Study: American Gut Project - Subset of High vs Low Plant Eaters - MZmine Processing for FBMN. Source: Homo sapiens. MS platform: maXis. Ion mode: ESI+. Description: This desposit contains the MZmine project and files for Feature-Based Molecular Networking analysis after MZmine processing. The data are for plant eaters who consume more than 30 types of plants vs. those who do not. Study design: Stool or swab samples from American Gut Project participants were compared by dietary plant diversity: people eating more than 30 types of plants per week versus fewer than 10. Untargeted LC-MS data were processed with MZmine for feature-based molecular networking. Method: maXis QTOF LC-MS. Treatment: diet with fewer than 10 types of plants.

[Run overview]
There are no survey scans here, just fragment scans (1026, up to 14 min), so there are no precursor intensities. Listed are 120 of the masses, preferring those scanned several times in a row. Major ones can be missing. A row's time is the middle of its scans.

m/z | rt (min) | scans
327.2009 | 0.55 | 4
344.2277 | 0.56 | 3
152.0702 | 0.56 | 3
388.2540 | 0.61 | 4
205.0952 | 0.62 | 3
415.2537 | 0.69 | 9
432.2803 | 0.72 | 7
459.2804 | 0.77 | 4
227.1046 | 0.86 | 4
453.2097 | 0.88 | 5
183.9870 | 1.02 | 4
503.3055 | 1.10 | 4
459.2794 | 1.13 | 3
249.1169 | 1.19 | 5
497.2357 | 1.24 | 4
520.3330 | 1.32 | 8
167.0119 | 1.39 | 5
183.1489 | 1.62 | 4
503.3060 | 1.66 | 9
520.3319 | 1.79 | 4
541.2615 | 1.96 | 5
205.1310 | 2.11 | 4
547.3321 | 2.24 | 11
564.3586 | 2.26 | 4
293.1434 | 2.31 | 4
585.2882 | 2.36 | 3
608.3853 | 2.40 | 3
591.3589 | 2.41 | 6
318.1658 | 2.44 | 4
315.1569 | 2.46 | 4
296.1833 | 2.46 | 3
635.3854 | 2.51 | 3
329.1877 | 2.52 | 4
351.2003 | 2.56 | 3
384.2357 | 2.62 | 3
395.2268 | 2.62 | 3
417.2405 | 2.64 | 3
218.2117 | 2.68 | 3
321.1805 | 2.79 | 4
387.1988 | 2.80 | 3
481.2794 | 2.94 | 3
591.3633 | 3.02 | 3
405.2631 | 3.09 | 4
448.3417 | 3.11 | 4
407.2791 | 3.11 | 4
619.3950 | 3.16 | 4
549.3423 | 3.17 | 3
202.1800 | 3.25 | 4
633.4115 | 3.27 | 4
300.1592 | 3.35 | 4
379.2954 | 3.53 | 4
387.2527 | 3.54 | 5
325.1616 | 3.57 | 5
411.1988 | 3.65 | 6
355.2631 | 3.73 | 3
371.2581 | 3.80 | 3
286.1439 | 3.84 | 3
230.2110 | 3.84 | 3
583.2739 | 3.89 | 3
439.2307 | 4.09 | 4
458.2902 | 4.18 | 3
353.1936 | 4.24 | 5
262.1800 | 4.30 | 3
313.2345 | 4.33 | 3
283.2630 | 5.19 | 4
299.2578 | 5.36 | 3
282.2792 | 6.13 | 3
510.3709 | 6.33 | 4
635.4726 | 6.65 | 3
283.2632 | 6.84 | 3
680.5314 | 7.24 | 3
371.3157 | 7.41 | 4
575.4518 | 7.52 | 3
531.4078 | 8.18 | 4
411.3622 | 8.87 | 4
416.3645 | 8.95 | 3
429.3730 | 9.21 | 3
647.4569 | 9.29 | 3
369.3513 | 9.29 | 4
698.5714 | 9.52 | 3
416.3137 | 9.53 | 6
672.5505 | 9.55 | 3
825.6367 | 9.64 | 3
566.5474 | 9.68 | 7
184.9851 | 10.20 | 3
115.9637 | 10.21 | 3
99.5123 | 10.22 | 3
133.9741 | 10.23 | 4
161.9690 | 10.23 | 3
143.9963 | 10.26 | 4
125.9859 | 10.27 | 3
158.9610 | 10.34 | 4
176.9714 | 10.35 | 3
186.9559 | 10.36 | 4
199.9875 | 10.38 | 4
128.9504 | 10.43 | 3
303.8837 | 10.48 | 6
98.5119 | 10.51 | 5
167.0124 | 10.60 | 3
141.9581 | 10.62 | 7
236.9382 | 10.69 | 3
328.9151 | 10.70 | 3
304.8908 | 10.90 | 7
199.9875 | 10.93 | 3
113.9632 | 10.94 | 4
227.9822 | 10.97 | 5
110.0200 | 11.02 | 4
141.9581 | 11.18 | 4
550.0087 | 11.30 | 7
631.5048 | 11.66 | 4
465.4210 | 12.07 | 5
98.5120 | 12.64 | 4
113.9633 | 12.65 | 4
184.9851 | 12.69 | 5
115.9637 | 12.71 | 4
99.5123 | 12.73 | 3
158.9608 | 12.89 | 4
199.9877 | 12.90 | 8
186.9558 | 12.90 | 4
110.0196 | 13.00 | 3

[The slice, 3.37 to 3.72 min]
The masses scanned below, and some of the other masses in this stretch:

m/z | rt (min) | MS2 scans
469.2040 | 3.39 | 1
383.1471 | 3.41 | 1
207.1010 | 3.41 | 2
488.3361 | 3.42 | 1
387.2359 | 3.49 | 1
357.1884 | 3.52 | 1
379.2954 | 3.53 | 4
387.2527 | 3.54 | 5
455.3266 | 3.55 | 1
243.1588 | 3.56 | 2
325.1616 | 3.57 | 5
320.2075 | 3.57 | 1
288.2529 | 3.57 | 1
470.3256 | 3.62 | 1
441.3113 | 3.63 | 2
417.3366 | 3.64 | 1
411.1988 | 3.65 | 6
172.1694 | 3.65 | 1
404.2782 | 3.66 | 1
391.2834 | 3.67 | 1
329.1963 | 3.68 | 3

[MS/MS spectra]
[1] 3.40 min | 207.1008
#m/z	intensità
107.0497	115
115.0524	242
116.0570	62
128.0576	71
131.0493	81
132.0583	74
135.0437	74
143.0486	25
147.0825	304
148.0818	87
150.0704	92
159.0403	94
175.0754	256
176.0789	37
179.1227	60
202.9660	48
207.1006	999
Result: Ion formula probably C12H15O3+. This scan alone may not settle the call.

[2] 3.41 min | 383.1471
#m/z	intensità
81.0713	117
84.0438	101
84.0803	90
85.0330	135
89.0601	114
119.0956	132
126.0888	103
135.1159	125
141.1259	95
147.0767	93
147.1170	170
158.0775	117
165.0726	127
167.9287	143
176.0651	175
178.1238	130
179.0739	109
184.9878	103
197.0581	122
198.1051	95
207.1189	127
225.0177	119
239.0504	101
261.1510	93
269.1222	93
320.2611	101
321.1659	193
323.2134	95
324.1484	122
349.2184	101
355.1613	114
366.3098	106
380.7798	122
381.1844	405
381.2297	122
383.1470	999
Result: Small ions: 135.1159 C10H15+, 84.0803 C5H10N+, 84.0438 C4H6NO+. No confident formula. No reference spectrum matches.

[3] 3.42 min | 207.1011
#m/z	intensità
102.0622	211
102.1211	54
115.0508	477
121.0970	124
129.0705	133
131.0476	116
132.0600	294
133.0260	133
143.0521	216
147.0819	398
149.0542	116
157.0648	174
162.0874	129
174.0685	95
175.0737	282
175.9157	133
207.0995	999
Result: Ion formula probably C12H15O3+.

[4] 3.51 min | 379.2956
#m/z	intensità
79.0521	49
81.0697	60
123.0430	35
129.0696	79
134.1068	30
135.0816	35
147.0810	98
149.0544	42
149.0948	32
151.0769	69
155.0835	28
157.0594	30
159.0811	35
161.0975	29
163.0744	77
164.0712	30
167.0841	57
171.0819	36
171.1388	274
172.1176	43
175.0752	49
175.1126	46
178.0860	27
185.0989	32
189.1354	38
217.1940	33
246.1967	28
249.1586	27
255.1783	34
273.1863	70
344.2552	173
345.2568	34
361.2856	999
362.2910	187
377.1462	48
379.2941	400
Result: Ion formula probably C22H39N2O3+. This scan alone may not settle the call.

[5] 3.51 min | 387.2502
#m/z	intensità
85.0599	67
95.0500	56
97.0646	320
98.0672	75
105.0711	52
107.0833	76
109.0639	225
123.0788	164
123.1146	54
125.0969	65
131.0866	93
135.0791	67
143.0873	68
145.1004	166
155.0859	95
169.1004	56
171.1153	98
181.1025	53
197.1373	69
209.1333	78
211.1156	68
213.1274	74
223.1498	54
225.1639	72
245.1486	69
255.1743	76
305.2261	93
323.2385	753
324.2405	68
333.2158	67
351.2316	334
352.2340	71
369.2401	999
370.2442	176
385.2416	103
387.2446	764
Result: Precursor loses H2O to 369.2401. Small ions: 169.1004 C13H13+, 145.1004 C11H13+, 97.0646 C6H9O+. No confident formula. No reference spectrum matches.

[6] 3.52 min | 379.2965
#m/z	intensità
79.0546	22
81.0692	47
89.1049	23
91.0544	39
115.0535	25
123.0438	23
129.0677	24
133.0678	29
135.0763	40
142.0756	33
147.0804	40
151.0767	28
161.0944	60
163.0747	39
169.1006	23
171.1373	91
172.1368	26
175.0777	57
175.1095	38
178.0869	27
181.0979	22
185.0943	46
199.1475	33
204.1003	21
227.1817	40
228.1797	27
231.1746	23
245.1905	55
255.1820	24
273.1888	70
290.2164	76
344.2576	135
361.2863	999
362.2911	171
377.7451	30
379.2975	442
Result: Ion formula probably C22H39N2O3+. This scan alone may not settle the call.

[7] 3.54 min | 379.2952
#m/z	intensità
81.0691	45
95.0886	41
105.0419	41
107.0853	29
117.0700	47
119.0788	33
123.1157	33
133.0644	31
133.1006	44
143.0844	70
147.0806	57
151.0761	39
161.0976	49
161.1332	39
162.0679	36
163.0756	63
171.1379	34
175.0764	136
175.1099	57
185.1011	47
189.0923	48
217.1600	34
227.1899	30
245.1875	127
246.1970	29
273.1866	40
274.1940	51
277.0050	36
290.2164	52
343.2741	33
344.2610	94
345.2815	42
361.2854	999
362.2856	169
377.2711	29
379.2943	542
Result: Ion formula probably C22H39N2O3+.

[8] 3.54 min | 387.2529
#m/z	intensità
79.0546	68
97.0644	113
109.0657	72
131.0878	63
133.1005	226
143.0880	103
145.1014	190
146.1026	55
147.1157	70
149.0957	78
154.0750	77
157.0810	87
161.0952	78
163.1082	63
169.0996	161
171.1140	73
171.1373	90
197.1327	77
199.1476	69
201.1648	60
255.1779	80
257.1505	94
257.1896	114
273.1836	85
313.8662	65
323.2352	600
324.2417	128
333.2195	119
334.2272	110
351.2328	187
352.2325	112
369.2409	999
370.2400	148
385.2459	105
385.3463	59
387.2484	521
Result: Precursor loses H2O to 369.2409, 3 H2O to 333.2195, CH2O2 + H2O to 323.2352. Formula candidates: C24H35O4+ 0.93. Under C24H35O4+: fragment formulas: 369.2409 C24H33O3+, 333.2195 C24H29O+, 323.2352 C23H31O+, 273.1836 C18H25O2+, 257.1896 C18H25O+, 199.1476 C15H19+, 197.1327 C15H17+, 171.1373 C10H19O2+, 161.0952 C11H13O+, 149.0957 C10H13O+, 147.1157 C11H15+, 145.1014 C11H13+, 133.1005 C10H13+, 97.0644 C6H9O+, 79.0546 C6H7+. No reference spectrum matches.

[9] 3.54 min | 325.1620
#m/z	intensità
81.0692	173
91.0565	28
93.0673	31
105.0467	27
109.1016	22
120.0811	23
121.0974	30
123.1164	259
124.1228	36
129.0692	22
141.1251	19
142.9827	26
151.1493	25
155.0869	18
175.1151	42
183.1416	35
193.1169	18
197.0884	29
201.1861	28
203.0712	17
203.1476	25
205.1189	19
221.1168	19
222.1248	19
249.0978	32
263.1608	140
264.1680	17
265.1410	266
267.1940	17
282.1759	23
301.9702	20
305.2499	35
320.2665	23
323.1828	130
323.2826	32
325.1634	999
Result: Precursor loses C2H4O2 to 265.1410. Small ions: 129.0692 C10H9+, 123.1164 C9H15+, 81.0692 C6H9+. No confident formula. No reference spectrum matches.

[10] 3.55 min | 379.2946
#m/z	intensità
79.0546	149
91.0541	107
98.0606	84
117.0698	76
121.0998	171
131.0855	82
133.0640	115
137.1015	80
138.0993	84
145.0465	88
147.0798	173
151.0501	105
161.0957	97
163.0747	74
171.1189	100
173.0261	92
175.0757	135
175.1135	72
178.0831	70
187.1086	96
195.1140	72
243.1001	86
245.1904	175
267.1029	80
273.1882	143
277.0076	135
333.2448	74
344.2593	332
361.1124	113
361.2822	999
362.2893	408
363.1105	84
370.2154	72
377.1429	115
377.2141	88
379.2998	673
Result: Small ions: 133.0640 C9H9O+, 131.0855 C10H11+, 117.0698 C9H9+, 91.0541 C7H7+, 79.0546 C6H7+. No confident formula. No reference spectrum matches.

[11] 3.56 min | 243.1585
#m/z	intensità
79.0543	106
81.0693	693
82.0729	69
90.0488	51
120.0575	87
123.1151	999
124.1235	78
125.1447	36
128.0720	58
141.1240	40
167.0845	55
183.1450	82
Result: Composition C13H23O4+; not identified further. This scan alone may not settle the call. Some main peaks are unassigned, so the spectrum may be mixed.

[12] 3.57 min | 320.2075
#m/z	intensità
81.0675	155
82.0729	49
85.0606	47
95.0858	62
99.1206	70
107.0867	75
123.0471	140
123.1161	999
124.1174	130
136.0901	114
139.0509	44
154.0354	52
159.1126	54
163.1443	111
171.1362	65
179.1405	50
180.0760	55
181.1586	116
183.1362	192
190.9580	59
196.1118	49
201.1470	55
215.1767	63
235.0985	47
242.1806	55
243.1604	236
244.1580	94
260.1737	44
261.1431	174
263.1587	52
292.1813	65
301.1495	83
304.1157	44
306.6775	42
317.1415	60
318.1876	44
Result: Ion formula probably C15H30NO6+. This scan alone may not settle the call.

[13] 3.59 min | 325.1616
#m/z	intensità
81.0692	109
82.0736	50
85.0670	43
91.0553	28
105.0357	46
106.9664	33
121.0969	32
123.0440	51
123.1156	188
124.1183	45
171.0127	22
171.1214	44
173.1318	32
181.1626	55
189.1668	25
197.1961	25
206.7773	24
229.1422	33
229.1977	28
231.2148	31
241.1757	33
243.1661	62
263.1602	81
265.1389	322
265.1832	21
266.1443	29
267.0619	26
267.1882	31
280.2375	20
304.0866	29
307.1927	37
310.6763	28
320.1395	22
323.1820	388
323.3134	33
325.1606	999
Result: Ion formula probably C15H26NaO6+.

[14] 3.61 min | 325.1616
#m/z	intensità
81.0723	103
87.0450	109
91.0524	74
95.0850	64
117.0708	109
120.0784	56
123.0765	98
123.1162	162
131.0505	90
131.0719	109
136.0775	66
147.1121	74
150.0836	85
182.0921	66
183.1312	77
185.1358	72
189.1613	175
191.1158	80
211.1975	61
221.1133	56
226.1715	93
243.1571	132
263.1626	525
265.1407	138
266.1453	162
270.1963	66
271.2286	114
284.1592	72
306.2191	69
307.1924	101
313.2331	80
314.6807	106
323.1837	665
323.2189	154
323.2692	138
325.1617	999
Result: Ion formula probably C15H26NaO6+. This scan alone may not settle the call.

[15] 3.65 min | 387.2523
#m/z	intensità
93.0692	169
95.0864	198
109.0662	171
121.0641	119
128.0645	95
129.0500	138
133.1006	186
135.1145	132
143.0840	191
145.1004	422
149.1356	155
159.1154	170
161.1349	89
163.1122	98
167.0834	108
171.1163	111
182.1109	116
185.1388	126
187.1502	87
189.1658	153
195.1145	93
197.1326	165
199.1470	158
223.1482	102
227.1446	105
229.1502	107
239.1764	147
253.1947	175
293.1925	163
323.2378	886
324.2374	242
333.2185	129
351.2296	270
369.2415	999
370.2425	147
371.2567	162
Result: Composition C24H35O4+; not identified further.

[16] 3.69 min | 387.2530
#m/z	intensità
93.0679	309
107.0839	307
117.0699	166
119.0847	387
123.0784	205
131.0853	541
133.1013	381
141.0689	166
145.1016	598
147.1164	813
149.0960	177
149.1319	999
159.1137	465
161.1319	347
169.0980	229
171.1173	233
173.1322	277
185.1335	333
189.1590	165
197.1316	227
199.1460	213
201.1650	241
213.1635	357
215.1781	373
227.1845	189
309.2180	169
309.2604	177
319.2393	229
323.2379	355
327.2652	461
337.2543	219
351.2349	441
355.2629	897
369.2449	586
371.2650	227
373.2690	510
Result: Composition C24H35O4+; not identified further. This scan alone may not settle the call.

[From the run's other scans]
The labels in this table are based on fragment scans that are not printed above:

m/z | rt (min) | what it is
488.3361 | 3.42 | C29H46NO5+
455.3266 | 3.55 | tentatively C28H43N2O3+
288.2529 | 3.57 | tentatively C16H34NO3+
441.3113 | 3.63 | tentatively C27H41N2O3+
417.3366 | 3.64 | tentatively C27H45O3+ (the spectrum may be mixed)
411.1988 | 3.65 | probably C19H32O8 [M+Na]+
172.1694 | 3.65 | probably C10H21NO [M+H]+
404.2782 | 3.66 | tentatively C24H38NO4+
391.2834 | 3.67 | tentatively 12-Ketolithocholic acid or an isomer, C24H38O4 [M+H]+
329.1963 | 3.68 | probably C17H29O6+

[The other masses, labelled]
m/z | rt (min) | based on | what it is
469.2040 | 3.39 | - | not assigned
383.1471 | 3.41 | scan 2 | not assigned
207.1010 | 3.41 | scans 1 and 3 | tentatively C12H15O3+
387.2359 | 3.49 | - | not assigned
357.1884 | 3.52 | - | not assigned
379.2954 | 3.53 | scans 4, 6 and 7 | tentatively C22H39N2O3+
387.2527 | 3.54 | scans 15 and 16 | probably C24H35O4+
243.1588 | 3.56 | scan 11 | probably C13H23O4+ (the spectrum may be mixed)
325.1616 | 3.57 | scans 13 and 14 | tentatively C15H26NaO6+
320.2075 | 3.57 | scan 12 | tentatively C15H30NO6+
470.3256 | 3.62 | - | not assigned